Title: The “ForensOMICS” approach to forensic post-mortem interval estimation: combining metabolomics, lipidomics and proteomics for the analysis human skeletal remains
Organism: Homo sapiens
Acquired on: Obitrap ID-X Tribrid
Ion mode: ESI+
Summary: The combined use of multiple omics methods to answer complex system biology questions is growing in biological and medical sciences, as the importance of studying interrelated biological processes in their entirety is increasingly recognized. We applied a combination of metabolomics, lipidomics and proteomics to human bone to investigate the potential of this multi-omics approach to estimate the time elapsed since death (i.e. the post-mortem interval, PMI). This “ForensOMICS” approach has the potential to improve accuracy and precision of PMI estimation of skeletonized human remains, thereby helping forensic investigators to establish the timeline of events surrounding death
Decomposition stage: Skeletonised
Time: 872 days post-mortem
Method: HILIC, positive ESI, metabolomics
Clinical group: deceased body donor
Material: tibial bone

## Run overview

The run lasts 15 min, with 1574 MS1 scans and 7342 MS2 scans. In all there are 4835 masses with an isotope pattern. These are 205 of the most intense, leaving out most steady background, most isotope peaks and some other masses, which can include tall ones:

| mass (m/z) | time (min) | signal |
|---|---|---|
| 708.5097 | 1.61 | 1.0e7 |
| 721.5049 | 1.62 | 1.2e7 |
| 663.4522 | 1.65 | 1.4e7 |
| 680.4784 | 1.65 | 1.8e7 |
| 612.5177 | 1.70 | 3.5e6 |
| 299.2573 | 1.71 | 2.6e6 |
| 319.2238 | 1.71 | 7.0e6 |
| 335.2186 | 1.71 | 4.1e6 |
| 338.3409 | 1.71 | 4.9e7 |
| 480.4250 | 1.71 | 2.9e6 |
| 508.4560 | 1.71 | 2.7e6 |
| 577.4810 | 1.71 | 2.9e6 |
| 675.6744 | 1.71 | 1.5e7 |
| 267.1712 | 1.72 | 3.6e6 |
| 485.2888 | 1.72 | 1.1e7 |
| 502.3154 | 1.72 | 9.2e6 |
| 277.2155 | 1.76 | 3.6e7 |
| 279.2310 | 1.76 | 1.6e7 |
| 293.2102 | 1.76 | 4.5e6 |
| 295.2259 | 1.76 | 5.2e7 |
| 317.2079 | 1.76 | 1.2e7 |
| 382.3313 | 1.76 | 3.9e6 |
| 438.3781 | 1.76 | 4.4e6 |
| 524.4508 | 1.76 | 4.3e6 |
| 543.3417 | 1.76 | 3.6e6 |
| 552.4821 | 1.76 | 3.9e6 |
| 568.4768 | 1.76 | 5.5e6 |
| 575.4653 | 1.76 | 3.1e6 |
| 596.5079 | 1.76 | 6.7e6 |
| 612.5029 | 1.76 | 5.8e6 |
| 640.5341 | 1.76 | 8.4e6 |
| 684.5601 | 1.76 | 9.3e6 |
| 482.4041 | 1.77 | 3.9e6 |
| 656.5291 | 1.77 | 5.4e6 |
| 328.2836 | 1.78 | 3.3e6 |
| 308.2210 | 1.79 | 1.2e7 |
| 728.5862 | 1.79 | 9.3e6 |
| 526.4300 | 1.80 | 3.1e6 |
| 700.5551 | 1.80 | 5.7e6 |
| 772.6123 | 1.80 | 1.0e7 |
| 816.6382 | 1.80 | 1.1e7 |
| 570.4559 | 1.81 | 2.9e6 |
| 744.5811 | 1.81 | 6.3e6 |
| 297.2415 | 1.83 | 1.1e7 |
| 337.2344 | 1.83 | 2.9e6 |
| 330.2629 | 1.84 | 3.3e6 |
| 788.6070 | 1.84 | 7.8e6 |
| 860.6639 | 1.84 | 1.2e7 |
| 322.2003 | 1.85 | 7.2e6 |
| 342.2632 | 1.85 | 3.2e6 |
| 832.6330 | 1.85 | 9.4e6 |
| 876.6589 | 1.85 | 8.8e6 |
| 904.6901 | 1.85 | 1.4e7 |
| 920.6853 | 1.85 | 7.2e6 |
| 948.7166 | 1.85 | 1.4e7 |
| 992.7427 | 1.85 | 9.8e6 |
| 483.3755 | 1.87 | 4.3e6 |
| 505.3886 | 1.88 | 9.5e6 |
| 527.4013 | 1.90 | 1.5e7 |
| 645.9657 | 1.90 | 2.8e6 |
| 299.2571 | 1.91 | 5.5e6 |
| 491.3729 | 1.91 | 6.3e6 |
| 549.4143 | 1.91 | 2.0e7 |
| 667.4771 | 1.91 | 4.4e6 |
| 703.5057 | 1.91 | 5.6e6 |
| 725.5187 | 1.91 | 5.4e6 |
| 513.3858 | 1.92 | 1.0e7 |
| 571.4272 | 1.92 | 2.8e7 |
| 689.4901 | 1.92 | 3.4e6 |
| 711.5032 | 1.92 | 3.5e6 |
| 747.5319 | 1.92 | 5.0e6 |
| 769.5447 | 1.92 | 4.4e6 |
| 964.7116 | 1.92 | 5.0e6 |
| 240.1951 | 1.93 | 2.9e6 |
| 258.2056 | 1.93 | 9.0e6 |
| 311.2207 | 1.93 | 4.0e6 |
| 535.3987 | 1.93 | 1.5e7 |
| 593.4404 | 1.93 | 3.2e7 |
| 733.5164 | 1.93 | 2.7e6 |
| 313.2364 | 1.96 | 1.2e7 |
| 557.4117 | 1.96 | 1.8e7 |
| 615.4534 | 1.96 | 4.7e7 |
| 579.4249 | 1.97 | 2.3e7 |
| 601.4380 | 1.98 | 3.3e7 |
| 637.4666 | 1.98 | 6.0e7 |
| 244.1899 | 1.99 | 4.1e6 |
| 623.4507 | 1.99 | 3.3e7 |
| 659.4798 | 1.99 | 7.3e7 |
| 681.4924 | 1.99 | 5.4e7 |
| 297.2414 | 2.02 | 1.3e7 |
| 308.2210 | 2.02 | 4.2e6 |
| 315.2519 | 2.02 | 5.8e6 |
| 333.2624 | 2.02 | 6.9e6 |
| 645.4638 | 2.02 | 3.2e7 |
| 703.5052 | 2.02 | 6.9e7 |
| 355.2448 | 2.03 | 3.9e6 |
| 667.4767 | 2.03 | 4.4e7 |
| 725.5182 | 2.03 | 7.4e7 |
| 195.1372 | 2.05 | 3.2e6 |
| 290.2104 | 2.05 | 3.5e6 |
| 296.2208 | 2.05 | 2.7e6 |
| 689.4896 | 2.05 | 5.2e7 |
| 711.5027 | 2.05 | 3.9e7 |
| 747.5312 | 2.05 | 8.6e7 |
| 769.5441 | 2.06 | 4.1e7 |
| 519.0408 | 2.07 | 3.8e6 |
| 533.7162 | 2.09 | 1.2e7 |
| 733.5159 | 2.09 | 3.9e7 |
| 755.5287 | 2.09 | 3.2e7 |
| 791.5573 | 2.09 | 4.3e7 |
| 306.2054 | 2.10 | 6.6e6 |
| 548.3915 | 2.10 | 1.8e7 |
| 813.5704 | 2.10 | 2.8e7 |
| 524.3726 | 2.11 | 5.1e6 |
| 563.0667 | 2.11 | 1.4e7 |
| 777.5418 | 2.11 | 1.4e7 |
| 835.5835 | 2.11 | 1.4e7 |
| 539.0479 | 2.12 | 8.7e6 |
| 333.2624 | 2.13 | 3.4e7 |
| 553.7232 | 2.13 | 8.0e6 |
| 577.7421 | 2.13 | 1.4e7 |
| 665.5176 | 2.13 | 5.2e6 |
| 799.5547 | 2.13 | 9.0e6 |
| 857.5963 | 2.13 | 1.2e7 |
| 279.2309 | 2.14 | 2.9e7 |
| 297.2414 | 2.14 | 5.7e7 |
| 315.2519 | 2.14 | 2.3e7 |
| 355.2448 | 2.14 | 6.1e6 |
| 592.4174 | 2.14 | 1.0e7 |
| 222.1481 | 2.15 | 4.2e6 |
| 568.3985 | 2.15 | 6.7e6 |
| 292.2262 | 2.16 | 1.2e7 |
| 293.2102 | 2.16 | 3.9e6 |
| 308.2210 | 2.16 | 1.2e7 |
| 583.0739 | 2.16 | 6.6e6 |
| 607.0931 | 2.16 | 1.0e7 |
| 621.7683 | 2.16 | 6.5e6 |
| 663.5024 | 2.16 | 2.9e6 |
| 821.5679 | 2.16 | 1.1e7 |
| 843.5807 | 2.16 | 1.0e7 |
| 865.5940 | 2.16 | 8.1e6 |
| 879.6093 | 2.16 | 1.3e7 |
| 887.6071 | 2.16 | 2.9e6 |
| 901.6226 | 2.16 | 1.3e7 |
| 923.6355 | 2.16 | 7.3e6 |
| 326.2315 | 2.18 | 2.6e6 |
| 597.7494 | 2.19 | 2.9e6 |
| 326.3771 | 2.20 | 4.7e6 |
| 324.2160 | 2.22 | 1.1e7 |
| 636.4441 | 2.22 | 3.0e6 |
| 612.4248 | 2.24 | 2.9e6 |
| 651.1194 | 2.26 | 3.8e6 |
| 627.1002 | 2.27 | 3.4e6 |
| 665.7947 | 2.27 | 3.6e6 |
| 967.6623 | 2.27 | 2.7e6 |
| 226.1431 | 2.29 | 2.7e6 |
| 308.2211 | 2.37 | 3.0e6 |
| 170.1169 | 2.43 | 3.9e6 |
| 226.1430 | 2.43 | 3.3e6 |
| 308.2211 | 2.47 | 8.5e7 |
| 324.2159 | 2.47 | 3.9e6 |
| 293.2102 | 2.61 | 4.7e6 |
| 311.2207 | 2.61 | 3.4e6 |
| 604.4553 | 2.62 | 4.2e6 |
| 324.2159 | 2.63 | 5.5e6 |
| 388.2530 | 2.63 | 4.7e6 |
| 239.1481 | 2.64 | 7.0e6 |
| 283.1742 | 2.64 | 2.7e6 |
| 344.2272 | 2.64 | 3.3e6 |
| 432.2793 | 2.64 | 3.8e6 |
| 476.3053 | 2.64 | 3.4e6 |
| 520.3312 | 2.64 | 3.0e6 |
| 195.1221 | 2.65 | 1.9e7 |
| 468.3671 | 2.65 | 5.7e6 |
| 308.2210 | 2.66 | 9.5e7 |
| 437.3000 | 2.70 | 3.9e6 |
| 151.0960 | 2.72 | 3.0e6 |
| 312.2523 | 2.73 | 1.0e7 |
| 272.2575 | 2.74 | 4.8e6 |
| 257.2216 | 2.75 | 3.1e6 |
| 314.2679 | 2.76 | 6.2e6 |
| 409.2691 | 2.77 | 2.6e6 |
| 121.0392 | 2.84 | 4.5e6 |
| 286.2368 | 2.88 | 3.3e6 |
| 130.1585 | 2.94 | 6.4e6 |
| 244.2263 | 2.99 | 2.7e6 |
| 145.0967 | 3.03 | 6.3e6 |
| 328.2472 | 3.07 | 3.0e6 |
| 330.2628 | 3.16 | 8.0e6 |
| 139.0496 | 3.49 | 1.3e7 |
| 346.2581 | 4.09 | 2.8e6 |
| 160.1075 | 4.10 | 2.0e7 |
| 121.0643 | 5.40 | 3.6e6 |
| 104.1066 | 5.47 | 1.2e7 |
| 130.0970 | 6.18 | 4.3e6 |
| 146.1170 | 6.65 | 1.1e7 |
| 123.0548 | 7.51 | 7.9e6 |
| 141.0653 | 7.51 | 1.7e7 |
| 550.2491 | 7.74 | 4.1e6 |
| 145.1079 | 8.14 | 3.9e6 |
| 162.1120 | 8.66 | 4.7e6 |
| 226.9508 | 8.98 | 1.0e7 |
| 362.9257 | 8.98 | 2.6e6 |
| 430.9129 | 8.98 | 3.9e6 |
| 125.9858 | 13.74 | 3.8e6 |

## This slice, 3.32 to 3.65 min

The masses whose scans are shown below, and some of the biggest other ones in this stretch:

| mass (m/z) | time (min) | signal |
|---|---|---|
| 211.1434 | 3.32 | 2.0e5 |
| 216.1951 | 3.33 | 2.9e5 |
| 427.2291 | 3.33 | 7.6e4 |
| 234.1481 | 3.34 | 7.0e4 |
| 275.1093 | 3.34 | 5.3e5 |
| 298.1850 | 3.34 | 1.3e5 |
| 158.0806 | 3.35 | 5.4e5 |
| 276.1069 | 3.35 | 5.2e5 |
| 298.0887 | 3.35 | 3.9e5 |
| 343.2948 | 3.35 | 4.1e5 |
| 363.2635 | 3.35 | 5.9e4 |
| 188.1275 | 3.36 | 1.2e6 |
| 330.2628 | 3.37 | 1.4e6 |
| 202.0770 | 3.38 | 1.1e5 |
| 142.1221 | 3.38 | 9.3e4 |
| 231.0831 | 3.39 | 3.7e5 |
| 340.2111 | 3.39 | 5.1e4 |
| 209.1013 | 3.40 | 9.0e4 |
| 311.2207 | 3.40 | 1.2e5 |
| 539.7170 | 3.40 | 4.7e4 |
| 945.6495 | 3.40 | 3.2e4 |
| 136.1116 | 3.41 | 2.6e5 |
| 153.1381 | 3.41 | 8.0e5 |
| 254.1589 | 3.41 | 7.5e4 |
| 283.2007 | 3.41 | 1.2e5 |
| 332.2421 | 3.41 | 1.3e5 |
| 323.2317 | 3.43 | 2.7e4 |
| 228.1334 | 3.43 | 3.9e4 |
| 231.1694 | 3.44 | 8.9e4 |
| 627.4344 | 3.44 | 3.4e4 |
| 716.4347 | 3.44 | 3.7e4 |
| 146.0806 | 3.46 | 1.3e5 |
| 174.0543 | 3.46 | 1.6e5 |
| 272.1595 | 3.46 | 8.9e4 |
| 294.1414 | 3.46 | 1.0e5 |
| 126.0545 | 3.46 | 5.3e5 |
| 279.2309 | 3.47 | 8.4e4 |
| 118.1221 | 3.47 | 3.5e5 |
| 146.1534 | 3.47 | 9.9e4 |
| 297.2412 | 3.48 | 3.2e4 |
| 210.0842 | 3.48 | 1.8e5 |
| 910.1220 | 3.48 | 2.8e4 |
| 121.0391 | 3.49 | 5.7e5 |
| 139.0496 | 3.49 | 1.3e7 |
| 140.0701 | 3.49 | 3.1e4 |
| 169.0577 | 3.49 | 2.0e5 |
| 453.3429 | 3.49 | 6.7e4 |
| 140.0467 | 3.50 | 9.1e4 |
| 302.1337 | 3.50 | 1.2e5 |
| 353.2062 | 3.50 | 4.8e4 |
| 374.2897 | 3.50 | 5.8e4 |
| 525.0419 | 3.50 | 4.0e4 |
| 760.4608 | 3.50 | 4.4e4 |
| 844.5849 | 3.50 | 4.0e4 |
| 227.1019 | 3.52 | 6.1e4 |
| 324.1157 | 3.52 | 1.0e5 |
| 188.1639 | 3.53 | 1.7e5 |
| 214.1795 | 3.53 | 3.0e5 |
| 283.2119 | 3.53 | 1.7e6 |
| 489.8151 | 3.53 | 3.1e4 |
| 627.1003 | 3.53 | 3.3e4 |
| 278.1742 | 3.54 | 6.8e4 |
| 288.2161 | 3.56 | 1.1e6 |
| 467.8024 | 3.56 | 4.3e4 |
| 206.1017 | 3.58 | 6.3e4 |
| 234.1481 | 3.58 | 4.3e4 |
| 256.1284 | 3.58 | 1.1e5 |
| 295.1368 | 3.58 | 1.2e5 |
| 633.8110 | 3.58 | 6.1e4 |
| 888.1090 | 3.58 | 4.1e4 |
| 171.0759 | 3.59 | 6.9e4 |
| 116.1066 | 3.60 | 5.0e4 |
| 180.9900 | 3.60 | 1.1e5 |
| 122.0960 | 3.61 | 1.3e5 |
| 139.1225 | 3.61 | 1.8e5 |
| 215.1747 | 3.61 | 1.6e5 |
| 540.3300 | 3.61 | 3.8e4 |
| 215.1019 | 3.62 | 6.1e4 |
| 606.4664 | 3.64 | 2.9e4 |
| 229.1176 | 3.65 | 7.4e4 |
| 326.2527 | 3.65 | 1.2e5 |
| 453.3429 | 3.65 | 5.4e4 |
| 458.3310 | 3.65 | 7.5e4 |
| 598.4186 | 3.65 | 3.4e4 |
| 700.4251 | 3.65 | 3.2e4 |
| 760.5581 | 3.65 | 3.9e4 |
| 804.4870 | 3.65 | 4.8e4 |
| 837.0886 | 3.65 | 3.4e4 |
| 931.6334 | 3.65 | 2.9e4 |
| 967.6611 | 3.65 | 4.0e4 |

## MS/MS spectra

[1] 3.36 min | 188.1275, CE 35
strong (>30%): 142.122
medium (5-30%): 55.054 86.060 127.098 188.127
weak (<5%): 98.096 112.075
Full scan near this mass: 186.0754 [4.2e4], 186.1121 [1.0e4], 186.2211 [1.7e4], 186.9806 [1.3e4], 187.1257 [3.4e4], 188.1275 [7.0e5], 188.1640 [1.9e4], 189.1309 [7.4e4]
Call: [M+H]+ of C9H17NO3; probably 4-methyl-2-(2-oxopropylamino)pentanoic acid, CC(=O)CNC(CC(C)C)C(=O)O or a near isomer. Confidence 0.73. Likely class: Carboxylic acids and derivatives.
Peaks: m/z 55.054 C4H7+; m/z 86.060 C4H8NO+; m/z 112.075 C6H10NO+ (C3H8O2 lost); m/z 142.122 C8H16NO+ (CH2O2 lost); m/z 188.127 C9H18NO3+ precursor

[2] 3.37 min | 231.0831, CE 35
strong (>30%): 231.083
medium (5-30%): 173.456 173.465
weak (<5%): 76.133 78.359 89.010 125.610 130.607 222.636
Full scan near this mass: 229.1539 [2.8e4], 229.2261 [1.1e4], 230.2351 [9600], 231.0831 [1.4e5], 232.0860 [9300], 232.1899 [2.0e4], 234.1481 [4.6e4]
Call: Ion formula C8H16NaO6+; adduct and structure open. Another ion of the same compound would help confirm this.

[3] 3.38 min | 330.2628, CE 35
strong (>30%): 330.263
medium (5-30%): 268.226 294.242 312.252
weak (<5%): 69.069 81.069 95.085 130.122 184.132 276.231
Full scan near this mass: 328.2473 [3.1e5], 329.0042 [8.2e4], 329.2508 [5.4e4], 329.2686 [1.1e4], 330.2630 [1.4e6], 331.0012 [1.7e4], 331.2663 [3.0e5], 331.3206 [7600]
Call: C18H36NO4+; most likely C18H35NO4 as [M+H]+. No structure assigned. Confidence 0.82.
Peaks: m/z 69.069 C5H9+; m/z 81.069 C6H9+; m/z 95.085 C7H11+; m/z 130.122 C7H16NO+; m/z 184.132 C10H18NO2+; m/z 268.226 C16H30NO2+ (C2H6O2 lost); m/z 276.231 C18H30NO+ (3 H2O lost); m/z 294.242 C18H32NO2+ (2 H2O lost); m/z 312.252 C18H34NO3+ (H2O lost); m/z 330.263 C18H36NO4+ precursor

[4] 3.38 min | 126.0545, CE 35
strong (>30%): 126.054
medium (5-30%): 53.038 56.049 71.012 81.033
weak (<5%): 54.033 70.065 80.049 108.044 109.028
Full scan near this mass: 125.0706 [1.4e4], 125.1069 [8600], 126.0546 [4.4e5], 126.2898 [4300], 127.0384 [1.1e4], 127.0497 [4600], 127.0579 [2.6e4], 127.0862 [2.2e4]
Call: Ion formula C6H8NO2+; adduct and structure open. Confidence 1.00.
Peaks: m/z 53.038 C4H5+ (C2H3NO2 lost); m/z 54.033 C3H4N+ (C3H4O2 lost); m/z 56.049 C3H6N+ (C3H2O2 lost); m/z 70.065 C4H8N+ (C2O2 lost); m/z 71.012 C3H3O2+ (C3H5N lost); m/z 80.049 C5H6N+ (CH2O2 lost); m/z 81.033 C5H5O+ (CH3NO lost); m/z 108.044 C6H6NO+ (H2O lost); m/z 109.028 C6H5O2+ (NH3 lost); m/z 126.054 C6H8NO2+ precursor

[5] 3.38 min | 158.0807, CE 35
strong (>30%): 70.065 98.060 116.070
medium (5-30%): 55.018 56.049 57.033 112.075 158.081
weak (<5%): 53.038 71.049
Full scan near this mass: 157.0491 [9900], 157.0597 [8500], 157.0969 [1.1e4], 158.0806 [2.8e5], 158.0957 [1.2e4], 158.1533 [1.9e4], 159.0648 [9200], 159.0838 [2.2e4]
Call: Ion formula C7H12NO3+; adduct and structure open. Confidence 1.00.
Peaks: m/z 55.018 C3H3O+; m/z 56.049 C3H6N+; m/z 57.033 C3H5O+; m/z 70.065 C4H8N+ (C3H4O3 lost); m/z 71.049 C4H7O+ (C3H5NO2 lost); m/z 98.060 C5H8NO+ (C2H4O2 lost); m/z 112.075 C6H10NO+ (CH2O2 lost); m/z 116.070 C5H10NO2+ (C2H2O lost); m/z 158.081 C7H12NO3+ precursor

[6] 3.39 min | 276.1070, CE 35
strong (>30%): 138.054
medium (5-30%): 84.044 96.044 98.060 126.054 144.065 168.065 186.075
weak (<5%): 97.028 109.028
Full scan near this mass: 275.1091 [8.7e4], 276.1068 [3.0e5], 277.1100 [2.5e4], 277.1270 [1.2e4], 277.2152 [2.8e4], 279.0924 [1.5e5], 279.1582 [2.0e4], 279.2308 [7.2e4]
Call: Tentatively N-Acetylmuramic Acid, CC(=O)NC1C(O)OC(CO)C(O)C1OC(C)C(=O)O (C11H19NO8, [M+H-H2O]+). Confidence 0.67. Likely class: Organooxygen compounds.
Ranked candidates: N-Acetylmuramic Acid, CC(=O)NC1C(O)OC(CO)C(O)C1OC(C)C(=O)O as [M+H-H2O]+ 67%; CC(O)=NC1C2OCC(O2)C(O)C1OC(C)C(=O)O as [M+H]+ 13%; not listed 20%
Peaks: m/z 84.044 C4H6NO+; m/z 96.044 C5H6NO+; m/z 98.060 C5H8NO+; m/z 109.028 C6H5O2+; m/z 126.054 C6H8NO2+; m/z 138.054 C7H8NO2+; m/z 144.065 C6H10NO3+; m/z 168.065 C8H10NO3+; m/z 186.075 C8H12NO4+ (C3H6O3 lost)

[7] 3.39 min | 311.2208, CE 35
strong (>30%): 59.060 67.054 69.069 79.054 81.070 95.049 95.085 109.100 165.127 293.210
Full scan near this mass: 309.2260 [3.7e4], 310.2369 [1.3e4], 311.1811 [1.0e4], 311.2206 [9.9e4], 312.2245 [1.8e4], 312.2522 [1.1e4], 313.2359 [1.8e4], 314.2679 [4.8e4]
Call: Ion formula probably C18H31O4+. Confidence 0.85.
Peaks: m/z 67.054 C5H7+; m/z 69.069 C5H9+; m/z 79.054 C6H7+; m/z 81.070 C6H9+; m/z 95.049 C6H7O+; m/z 95.085 C7H11+; m/z 109.100 C8H13+; m/z 165.127 C11H17O+; m/z 293.210 C18H29O3+ (H2O lost)

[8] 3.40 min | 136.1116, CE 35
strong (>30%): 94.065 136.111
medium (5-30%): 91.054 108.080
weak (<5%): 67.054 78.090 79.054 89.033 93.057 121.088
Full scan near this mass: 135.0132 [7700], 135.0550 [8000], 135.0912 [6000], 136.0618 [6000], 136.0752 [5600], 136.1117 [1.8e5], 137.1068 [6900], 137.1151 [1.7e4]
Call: Ion formula C9H14N+; adduct and structure open. Confidence 1.00.
Peaks: m/z 67.054 C5H7+ (C4H7N lost); m/z 79.054 C6H7+ (C3H7N lost); m/z 91.054 C7H7+ (C2H7N lost); m/z 93.057 C6H7N+•; m/z 94.065 C6H8N+ (C3H6 lost); m/z 108.080 C7H10N+ (C2H4 lost); m/z 121.088 C8H11N+•; m/z 136.111 C9H14N+ precursor

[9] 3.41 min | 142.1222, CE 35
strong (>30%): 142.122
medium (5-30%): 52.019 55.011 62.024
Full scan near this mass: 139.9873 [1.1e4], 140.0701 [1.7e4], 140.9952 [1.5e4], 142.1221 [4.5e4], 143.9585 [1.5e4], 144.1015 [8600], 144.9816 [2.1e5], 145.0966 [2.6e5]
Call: Appears at about the same time as scan 1, whose fragments include this mass, so it may be a piece formed before the scan. Without that clue: Ion formula C8H16NO+; adduct and structure open.

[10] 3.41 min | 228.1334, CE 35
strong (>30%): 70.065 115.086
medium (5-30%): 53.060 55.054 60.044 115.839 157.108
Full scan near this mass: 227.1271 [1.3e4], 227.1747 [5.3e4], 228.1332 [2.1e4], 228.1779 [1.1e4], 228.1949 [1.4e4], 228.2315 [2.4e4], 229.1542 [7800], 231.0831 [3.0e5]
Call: Ion formula probably C10H18N3O3+. Confidence 0.68. Likely class: Carboxylic acids and derivatives. The spectrum may be mixed.
Peaks: m/z 55.054 C4H7+; m/z 60.044 C2H6NO+; m/z 70.065 C4H8N+; m/z 115.086 C5H11N2O+

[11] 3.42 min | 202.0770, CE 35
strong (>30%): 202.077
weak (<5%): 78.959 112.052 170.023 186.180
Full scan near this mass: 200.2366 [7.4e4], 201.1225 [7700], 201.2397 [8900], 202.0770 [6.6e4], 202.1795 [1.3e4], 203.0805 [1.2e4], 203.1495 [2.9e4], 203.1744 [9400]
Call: Likely inorganic or metal-containing ion. A better scan would help confirm this. Confidence 0.78.

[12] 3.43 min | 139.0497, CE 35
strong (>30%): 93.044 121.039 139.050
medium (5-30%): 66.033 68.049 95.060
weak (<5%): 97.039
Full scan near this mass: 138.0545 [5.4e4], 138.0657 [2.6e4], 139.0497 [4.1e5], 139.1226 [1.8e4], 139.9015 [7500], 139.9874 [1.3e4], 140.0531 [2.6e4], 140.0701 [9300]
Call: Level 2: Urocanic acid | C6H6N2O2 | [M+H]+ | O=C(O)C=Cc1cnc[nH]1. (Organoheterocyclic compounds > Azoles).
Peaks: m/z 66.033 C4H4N+ (C2H3NO2 lost); m/z 68.049 C4H6N+ (C2HNO2 lost); m/z 93.044 C5H5N2+ (CH2O2 lost); m/z 95.060 C5H7N2+ (CO2 lost); m/z 97.039 C4H5N2O+ (C2H2O lost); m/z 121.039 C6H5N2O+ (H2O lost); m/z 139.050 C6H7N2O2+ precursor

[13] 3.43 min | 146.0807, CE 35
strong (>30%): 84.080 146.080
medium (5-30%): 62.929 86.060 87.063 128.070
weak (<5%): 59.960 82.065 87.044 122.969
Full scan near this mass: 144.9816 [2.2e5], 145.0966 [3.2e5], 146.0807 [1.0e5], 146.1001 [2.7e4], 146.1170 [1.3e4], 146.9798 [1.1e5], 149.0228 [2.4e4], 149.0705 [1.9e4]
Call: C6H12NO3+; most likely C6H11NO3 as [M+H]+. No structure assigned. Confidence 0.94.
Ranked candidates for C6H11NO3 [M+H]+: 4-acetamidobutanoate, CC(=O)NCCCC(=O)O 36%; not listed 64%
Peaks: m/z 82.065 C5H8N+ (CH2O2 + H2O lost); m/z 84.080 C5H10N+ (CH2O3 lost); m/z 86.060 C4H8NO+ (C2H4O2 lost); m/z 128.070 C6H10NO2+ (H2O lost); m/z 146.080 C6H12NO3+ precursor

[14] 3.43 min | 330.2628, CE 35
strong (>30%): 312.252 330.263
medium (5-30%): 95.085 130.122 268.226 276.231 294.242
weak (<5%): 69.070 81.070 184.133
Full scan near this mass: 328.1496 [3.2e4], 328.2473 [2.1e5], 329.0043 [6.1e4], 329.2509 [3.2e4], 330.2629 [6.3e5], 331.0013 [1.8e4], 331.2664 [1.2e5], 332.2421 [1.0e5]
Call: C18H36NO4+; most likely C18H35NO4 as [M+H]+. No structure assigned. Confidence 0.80.
Peaks: m/z 69.070 C5H9+; m/z 81.070 C6H9+; m/z 95.085 C7H11+; m/z 130.122 C7H16NO+; m/z 184.133 C10H18NO2+; m/z 268.226 C16H30NO2+ (C2H6O2 lost); m/z 276.231 C18H30NO+ (3 H2O lost); m/z 294.242 C18H32NO2+ (2 H2O lost); m/z 312.252 C18H34NO3+ (H2O lost); m/z 330.263 C18H36NO4+ precursor

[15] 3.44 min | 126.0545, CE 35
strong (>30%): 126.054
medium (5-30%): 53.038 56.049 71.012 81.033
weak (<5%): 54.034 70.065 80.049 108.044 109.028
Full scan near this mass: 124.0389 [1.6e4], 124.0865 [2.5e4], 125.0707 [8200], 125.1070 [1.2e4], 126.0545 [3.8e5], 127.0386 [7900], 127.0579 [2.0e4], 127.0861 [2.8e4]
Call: Ion formula C6H8NO2+; adduct and structure open. Confidence 1.00.
Peaks: m/z 53.038 C4H5+ (C2H3NO2 lost); m/z 54.034 C3H4N+ (C3H4O2 lost); m/z 56.049 C3H6N+ (C3H2O2 lost); m/z 70.065 C4H8N+ (C2O2 lost); m/z 71.012 C3H3O2+ (C3H5N lost); m/z 80.049 C5H6N+ (CH2O2 lost); m/z 81.033 C5H5O+ (CH3NO lost); m/z 108.044 C6H6NO+ (H2O lost); m/z 109.028 C6H5O2+ (NH3 lost); m/z 126.054 C6H8NO2+ precursor

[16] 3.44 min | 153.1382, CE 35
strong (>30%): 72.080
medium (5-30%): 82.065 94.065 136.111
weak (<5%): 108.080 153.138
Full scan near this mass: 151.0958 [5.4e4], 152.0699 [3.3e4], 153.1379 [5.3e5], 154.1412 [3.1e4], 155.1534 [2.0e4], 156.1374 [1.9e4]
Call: Ion formula C9H17N2+; adduct and structure open. Confidence 1.00.
Peaks: m/z 72.080 C4H10N+ (C5H7N lost); m/z 82.065 C5H8N+ (C4H9N lost); m/z 94.065 C6H8N+ (C3H9N lost); m/z 136.111 C9H14N+ (NH3 lost); m/z 153.138 C9H17N2+ precursor

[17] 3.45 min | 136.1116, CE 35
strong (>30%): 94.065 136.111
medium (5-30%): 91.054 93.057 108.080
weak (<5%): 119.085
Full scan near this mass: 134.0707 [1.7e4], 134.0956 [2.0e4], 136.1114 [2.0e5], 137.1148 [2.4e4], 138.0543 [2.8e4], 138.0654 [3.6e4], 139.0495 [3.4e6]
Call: Elutes with scan 16, whose fragments include this mass, so it may be a piece formed before the scan. Going by this scan only: Ion formula C9H14N+; adduct and structure open. Confidence 1.00.
Peaks: m/z 91.054 C7H7+ (C2H7N lost); m/z 93.057 C6H7N+•; m/z 94.065 C6H8N+ (C3H6 lost); m/z 108.080 C7H10N+ (C2H4 lost); m/z 119.085 C9H11+ (NH3 lost); m/z 136.111 C9H14N+ precursor

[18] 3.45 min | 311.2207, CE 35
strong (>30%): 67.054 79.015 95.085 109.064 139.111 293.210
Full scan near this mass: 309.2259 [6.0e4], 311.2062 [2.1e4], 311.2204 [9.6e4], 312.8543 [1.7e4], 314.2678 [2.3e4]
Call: Ion formula probably C18H31O4+. Confidence 0.88.
Peaks: m/z 67.054 C5H7+; m/z 95.085 C7H11+; m/z 109.064 C7H9O+; m/z 139.111 C9H15O+; m/z 293.210 C18H29O3+ (H2O lost)

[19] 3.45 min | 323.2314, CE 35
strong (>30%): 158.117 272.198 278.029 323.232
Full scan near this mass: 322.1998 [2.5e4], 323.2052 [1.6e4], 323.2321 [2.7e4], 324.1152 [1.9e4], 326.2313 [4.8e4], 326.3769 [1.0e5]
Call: Ion formula probably C18H31N2O3+. A better scan would help confirm this.

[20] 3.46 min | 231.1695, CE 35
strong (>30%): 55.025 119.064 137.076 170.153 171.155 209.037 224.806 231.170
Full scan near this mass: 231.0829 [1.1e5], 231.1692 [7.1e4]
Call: Ion formula C11H23N2O3+; adduct and structure open. A better scan would help confirm this. The spectrum may be mixed.

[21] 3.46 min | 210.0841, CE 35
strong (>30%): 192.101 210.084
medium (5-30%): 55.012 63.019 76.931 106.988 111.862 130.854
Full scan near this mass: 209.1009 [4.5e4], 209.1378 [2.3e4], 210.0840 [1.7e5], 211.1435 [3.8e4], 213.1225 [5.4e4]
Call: Ion formula probably C7H13N3NaO3+. Another ion of the same compound would help confirm this.

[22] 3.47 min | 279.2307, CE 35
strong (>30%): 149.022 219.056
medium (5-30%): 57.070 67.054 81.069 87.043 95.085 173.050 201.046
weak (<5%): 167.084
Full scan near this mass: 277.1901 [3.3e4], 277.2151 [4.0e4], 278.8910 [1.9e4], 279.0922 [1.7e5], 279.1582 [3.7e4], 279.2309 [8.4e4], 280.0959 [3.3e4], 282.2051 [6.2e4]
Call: Ion formula C18H31O2+; adduct and structure open. A better scan would help confirm this. Much of the strong signal is not assigned to this ion. The spectrum may be mixed.

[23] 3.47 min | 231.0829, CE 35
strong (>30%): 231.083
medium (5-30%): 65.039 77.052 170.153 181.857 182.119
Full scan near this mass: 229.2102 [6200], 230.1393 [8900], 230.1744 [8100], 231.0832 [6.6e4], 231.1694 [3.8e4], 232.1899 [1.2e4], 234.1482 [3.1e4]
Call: Ion formula probably C8H16NaO6+. Another ion of the same compound would help confirm this.

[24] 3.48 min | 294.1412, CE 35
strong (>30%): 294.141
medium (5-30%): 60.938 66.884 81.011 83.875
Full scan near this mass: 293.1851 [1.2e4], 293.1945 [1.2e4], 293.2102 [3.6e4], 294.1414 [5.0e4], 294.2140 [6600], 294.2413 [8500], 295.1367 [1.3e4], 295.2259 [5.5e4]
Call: Ion formula C12H21N3NaO4+; adduct and structure open. Another ion of the same compound would help confirm this.

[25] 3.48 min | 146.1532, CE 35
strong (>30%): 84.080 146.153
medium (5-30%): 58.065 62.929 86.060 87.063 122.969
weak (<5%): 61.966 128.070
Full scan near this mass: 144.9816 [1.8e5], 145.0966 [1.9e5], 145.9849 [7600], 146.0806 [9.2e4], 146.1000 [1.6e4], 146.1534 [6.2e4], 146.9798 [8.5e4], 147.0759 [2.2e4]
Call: [M+H]+ of C8H19NO; a weak lead is 2-(Diisopropylamino)ethanol, CC(C)N(CCO)C(C)C or something close to it. Confidence 0.56. Likely class: Organonitrogen compounds. A better scan would help confirm this. The spectrum may be mixed.
Ranked candidates for C8H19NO [M+H]+: 2-(Diisopropylamino)ethanol, CC(C)N(CCO)C(C)C 41%; not listed 59%
Peaks: m/z 58.065 C3H8N+ (C5H12O lost); m/z 84.080 C5H10N+; m/z 146.153 C8H20NO+ precursor

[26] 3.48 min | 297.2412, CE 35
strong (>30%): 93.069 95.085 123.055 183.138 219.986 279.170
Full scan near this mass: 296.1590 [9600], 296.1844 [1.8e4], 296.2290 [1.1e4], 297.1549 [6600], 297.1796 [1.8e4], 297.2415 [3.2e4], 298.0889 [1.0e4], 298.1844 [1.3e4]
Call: C18H33O3+; most likely C18H32O3 as [M+H]+. No structure assigned.

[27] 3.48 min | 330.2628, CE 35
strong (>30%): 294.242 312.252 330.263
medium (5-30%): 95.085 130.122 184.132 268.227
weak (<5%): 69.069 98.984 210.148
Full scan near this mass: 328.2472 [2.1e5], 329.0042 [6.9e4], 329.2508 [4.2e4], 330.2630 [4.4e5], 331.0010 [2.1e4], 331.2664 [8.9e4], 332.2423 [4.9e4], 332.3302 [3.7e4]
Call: C18H36NO4+; most likely C18H35NO4 as [M+H]+. No structure assigned. Confidence 0.74.
Peaks: m/z 69.069 C5H9+; m/z 95.085 C7H11+; m/z 130.122 C7H16NO+; m/z 184.132 C10H18NO2+; m/z 268.227 C16H30NO2+ (C2H6O2 lost); m/z 294.242 C18H32NO2+ (2 H2O lost); m/z 312.252 C18H34NO3+ (H2O lost); m/z 330.263 C18H36NO4+ precursor

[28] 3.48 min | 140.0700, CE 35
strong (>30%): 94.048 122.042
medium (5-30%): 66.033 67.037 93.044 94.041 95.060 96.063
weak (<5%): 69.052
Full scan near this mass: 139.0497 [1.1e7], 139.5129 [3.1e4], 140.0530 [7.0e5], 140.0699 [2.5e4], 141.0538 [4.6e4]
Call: Ion formula probably C7H10NO2+. A better scan would help confirm this. Much of the strong signal is not assigned to this ion. The spectrum may be mixed.

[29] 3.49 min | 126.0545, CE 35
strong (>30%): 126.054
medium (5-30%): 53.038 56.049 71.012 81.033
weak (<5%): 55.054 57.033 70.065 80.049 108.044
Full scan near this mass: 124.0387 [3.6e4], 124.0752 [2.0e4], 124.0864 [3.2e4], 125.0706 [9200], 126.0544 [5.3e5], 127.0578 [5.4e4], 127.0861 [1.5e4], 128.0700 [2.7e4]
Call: Ion formula C6H8NO2+; adduct and structure open. Confidence 1.00.
Peaks: m/z 53.038 C4H5+ (C2H3NO2 lost); m/z 55.054 C4H7+ (C2HNO2 lost); m/z 56.049 C3H6N+ (C3H2O2 lost); m/z 57.033 C3H5O+ (C3H3NO lost); m/z 70.065 C4H8N+ (C2O2 lost); m/z 71.012 C3H3O2+ (C3H5N lost); m/z 80.049 C5H6N+ (CH2O2 lost); m/z 81.033 C5H5O+ (CH3NO lost); m/z 108.044 C6H6NO+ (H2O lost); m/z 126.054 C6H8NO2+ precursor

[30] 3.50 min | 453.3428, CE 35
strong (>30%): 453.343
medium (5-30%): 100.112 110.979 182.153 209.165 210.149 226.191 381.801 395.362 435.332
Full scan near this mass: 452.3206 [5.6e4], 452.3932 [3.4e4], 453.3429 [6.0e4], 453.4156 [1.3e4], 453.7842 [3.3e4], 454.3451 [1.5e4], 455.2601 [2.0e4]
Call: Ion formula C24H45N4O4+; adduct and structure open. Confidence 0.97. Likely class: Lactams. A better scan would help confirm this.
Peaks: m/z 100.112 C6H14N+; m/z 182.153 C11H20NO+; m/z 209.165 C12H21N2O+; m/z 210.149 C12H20NO2+; m/z 226.191 C12H24N3O+; m/z 435.332 C24H43N4O3+ (H2O lost); m/z 453.343 C24H45N4O4+ precursor

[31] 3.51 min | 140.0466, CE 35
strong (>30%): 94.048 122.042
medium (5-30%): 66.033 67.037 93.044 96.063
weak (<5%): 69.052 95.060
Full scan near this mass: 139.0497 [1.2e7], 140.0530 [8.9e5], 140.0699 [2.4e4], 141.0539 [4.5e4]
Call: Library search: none. No confident formula. The spectrum may be mixed.

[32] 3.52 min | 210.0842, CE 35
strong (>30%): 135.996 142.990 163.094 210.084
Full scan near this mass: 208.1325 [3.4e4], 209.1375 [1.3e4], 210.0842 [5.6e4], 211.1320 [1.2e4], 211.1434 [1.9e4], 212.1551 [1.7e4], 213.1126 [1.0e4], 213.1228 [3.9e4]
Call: Ion formula probably C7H13N3NaO3+. Another ion of the same compound would help confirm this.

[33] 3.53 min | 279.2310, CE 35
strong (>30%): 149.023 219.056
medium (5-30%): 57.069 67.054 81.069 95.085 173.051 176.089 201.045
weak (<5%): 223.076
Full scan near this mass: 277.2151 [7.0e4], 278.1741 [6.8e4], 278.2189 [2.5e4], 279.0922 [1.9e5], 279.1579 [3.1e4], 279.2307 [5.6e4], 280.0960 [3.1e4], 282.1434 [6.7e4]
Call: Ion formula C18H31O2+; adduct and structure open. A better scan would help confirm this. The spectrum may be mixed.

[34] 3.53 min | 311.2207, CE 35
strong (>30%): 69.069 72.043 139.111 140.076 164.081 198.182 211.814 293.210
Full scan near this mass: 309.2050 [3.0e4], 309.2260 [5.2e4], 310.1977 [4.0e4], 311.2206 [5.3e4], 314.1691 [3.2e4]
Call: Ion formula probably C18H31O4+.

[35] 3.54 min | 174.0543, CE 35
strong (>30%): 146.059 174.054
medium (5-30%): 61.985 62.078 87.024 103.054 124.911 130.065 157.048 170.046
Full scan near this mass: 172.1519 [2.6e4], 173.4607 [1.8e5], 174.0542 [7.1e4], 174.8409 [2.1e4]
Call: Tentatively Quinoline-3-carboxylic acid, O=C(O)c1cnc2ccccc2c1 (C10H7NO2, [M+H]+). Confidence 0.61. The spectrum may be mixed.
Ranked candidates for C10H7NO2 [M+H]+: Quinoline-3-carboxylic acid, O=C(O)c1cnc2ccccc2c1 61%; 4-quinolinecarboxylic acid, O=C(O)c1ccnc2ccccc12 15%; not listed 24%
Peaks: m/z 103.054 C8H7+ (C2HNO2 lost); m/z 130.065 C9H8N+ (CO2 lost); m/z 146.059 C9H8NO+ (CO lost); m/z 174.054 C10H8NO2+ precursor

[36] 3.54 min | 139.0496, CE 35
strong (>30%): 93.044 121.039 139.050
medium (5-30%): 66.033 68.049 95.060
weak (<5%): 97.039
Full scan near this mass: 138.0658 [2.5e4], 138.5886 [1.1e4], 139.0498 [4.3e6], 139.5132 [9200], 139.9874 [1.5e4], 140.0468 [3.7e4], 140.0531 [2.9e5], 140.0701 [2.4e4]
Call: Urocanic acid, C6H6N2O2, [M+H]+, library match (level 2). SMILES c1(C=CC(=O)O)cnc[nH]1. Belongs to Organoheterocyclic compounds / Azoles.
Peaks: m/z 66.033 C4H4N+ (C2H3NO2 lost); m/z 68.049 C4H6N+ (C2HNO2 lost); m/z 93.044 C5H5N2+ (CH2O2 lost); m/z 95.060 C5H7N2+ (CO2 lost); m/z 97.039 C4H5N2O+ (C2H2O lost); m/z 121.039 C6H5N2O+ (H2O lost); m/z 139.050 C6H7N2O2+ precursor

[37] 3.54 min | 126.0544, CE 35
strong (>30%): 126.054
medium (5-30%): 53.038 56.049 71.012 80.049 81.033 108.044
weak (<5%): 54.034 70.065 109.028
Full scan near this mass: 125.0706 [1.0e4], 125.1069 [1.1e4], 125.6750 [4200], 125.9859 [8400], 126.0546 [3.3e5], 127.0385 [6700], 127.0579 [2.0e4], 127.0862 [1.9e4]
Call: Ion formula C6H8NO2+; adduct and structure open. Confidence 1.00.
Peaks: m/z 53.038 C4H5+ (C2H3NO2 lost); m/z 54.034 C3H4N+ (C3H4O2 lost); m/z 56.049 C3H6N+ (C3H2O2 lost); m/z 70.065 C4H8N+ (C2O2 lost); m/z 71.012 C3H3O2+ (C3H5N lost); m/z 80.049 C5H6N+ (CH2O2 lost); m/z 81.033 C5H5O+ (CH3NO lost); m/z 108.044 C6H6NO+ (H2O lost); m/z 109.028 C6H5O2+ (NH3 lost); m/z 126.054 C6H8NO2+ precursor

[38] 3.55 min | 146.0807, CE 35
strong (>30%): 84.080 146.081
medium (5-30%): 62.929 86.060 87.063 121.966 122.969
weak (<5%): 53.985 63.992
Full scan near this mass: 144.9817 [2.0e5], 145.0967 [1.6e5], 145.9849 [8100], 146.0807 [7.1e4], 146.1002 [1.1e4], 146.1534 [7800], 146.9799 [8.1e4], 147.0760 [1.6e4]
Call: C6H12NO3+; most likely C6H11NO3 as [M+H]+. No structure assigned. A better scan would help confirm this. Confidence 0.80.
Peaks: m/z 84.080 C5H10N+ (CH2O3 lost); m/z 86.060 C4H8NO+ (C2H4O2 lost); m/z 146.081 C6H12NO3+ precursor

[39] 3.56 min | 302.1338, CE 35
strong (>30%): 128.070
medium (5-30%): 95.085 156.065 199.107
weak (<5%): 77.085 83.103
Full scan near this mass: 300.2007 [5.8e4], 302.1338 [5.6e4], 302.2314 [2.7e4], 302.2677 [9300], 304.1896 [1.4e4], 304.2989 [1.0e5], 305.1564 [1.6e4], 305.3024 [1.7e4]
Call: C12H20N3O6+; most likely C12H19N3O6 as [M+H]+. No structure assigned. Confidence 0.99.
Ranked candidates for C12H19N3O6 [M+H]+: COC(=O)N1CCCC1C(=O)NC(C)C(=O)NCC(=O)O (in silico) 21%; not listed 79%
Peaks: m/z 95.085 C7H11+; m/z 128.070 C6H10NO2+; m/z 156.065 C7H10NO3+; m/z 199.107 C9H15N2O3+

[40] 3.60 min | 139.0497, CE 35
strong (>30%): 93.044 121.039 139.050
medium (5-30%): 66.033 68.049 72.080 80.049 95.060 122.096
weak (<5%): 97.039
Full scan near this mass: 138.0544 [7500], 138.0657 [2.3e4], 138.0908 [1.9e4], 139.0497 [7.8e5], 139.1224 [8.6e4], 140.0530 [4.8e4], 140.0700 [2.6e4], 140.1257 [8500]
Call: C6H6N2O2, seen as [M+H]+. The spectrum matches Urocanic acid, C(=CC(=O)O)c1cnc[nH]1 (MSI level 2).
Peaks: m/z 66.033 C4H4N+ (C2H3NO2 lost); m/z 68.049 C4H6N+ (C2HNO2 lost); m/z 93.044 C5H5N2+ (CH2O2 lost); m/z 95.060 C5H7N2+ (CO2 lost); m/z 97.039 C4H5N2O+ (C2H2O lost); m/z 121.039 C6H5N2O+ (H2O lost); m/z 139.050 C6H7N2O2+ precursor

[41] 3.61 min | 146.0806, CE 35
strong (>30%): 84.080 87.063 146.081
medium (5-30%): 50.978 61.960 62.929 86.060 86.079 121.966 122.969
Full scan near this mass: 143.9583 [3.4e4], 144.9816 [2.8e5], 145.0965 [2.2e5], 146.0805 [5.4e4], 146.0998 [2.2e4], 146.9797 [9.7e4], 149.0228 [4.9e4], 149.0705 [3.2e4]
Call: C6H12NO3+; most likely C6H11NO3 as [M+H]+. No structure assigned. Confidence 0.85.
Peaks: m/z 84.080 C5H10N+ (CH2O3 lost); m/z 86.060 C4H8NO+ (C2H4O2 lost); m/z 146.081 C6H12NO3+ precursor

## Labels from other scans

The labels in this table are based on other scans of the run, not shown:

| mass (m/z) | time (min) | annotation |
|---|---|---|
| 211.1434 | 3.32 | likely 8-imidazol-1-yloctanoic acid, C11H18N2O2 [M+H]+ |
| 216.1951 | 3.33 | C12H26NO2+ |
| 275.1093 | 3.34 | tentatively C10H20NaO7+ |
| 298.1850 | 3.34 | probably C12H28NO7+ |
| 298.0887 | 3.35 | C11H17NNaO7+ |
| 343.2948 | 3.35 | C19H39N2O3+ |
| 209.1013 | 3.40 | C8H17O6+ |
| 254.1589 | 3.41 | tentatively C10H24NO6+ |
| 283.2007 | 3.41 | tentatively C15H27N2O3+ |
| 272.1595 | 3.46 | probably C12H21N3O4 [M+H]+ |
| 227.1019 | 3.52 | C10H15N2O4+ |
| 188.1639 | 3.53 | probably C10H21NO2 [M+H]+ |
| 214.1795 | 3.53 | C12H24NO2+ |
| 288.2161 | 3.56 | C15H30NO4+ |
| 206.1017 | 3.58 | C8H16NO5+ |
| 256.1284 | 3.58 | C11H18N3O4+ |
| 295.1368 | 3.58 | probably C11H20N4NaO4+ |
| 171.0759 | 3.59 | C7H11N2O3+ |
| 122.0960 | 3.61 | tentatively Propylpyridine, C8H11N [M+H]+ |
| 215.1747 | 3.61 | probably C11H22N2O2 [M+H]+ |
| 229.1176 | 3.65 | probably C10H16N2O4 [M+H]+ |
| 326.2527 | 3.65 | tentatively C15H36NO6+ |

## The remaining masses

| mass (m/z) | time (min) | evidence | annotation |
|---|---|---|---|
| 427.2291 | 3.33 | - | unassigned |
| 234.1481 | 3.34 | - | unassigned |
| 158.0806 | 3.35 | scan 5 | C7H12NO3+ |
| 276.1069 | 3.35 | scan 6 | tentatively N-Acetylmuramic Acid, C11H19NO8 [M+H-H2O]+ |
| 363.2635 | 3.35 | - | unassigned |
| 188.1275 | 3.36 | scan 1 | likely 4-methyl-2-(2-oxopropylamino)pentanoic acid or an isomer, C9H17NO3 [M+H]+ |
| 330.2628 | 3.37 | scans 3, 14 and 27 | probably C18H35NO4 [M+H]+ |
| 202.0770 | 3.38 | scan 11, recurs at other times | probably an inorganic or metal-containing ion (perhaps background, or a peak's tail) |
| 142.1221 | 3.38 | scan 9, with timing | C8H16NO+, probably an in-source fragment of the molecule that gives 188.1275 (likely 4-methyl-2-(2-oxopropylamino)pentanoic acid or an isomer) |
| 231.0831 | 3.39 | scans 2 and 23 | probably C8H16NaO6+ |
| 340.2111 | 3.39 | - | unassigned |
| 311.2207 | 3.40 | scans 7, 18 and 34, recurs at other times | tentatively C18H31O4+ (perhaps background, or a peak's tail) |
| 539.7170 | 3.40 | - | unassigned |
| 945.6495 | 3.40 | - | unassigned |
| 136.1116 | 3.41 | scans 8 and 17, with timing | C9H14N+, probably an in-source fragment of the molecule that gives 153.1381 (C9H17N2+) |
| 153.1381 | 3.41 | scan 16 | C9H17N2+ |
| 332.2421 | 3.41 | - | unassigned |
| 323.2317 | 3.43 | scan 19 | tentatively C18H31N2O3+ |
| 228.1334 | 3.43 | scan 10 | tentatively C10H18N3O3+ (the spectrum may be mixed) |
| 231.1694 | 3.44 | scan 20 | probably C11H23N2O3+ (the spectrum may be mixed) |
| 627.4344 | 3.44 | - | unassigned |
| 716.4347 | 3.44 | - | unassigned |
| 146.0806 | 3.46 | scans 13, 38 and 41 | probably C6H11NO3 [M+H]+ |
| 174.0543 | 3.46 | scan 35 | tentatively Quinoline-3-carboxylic acid, C10H7NO2 [M+H]+ (the spectrum may be mixed) |
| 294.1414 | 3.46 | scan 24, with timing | probably [M+Na]+ of the molecule that gives 272.1595 (C12H21N3O4) |
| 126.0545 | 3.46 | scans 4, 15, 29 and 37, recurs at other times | C6H8NO2+ (perhaps background, or a peak's tail) |
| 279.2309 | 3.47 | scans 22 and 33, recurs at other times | probably C18H31O2+ (the spectrum may be mixed) (perhaps background, or a peak's tail) |
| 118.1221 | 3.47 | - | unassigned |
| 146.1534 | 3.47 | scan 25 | tentatively 2-(Diisopropylamino)ethanol or an isomer, C8H19NO [M+H]+ (the spectrum may be mixed) |
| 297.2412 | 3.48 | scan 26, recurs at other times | probably C18H32O3 [M+H]+ (perhaps background, or a peak's tail) |
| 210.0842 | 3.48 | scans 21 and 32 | tentatively C7H13N3NaO3+ |
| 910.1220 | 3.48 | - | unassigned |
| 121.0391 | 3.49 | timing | probably [M+H-H2O]+ of the molecule that gives 139.0496 (putatively Urocanic acid) |
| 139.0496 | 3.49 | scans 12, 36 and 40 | putatively Urocanic acid, C6H6N2O2 [M+H]+ |
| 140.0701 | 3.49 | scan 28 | tentatively C7H10NO2+ (the spectrum may be mixed) |
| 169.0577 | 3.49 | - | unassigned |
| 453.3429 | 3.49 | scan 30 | probably C24H45N4O4+ |
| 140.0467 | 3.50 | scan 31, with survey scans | probably an isotope peak of 139.0496 |
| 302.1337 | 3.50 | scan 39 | probably C12H19N3O6 [M+H]+ |
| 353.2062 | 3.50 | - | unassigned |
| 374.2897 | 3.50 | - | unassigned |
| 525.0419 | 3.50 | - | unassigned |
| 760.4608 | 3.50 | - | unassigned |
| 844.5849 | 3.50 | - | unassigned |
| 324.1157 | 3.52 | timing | probably [M+Na]+ of the molecule that gives 302.1337 (C12H19N3O6) |
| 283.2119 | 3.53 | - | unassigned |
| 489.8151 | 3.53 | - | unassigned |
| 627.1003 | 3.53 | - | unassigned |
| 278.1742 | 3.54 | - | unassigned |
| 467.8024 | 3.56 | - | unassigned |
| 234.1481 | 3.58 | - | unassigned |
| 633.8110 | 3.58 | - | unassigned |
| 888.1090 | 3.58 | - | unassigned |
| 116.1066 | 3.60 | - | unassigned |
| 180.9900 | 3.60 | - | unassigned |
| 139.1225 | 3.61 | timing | probably [M+NH4]+ of the molecule that gives 122.0960 (tentatively Propylpyridine) |
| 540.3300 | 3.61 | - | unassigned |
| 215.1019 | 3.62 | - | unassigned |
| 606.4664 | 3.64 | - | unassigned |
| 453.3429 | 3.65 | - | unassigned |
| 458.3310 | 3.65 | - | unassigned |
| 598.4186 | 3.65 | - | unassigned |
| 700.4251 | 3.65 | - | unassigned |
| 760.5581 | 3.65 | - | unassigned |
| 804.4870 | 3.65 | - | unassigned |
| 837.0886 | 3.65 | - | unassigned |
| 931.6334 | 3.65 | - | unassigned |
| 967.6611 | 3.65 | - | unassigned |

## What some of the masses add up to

- At 3.36 min, 2 masses probably come from one molecule, likely 4-methyl-2-(2-oxopropylamino)pentanoic acid or an isomer (C9H17NO3): 188.1275 [M+H]+ and 142.1221 fragment.
- At 3.46 min, 2 masses probably come from one molecule, C12H21N3O4: 272.1595 [M+H]+ and 294.1414 [M+Na]+.
- At 3.49 min, 2 masses probably come from one molecule, putatively Urocanic acid (C6H6N2O2): 139.0496 [M+H]+ and 121.0391 [M+H-H2O]+.
- At 3.50 min, 2 masses probably come from one molecule, C12H19N3O6: 302.1337 [M+H]+ and 324.1157 [M+Na]+.
- At 3.61 min, 2 masses probably come from one molecule, tentatively Propylpyridine (C8H11N): 122.0960 [M+H]+ and 139.1225 [M+NH4]+.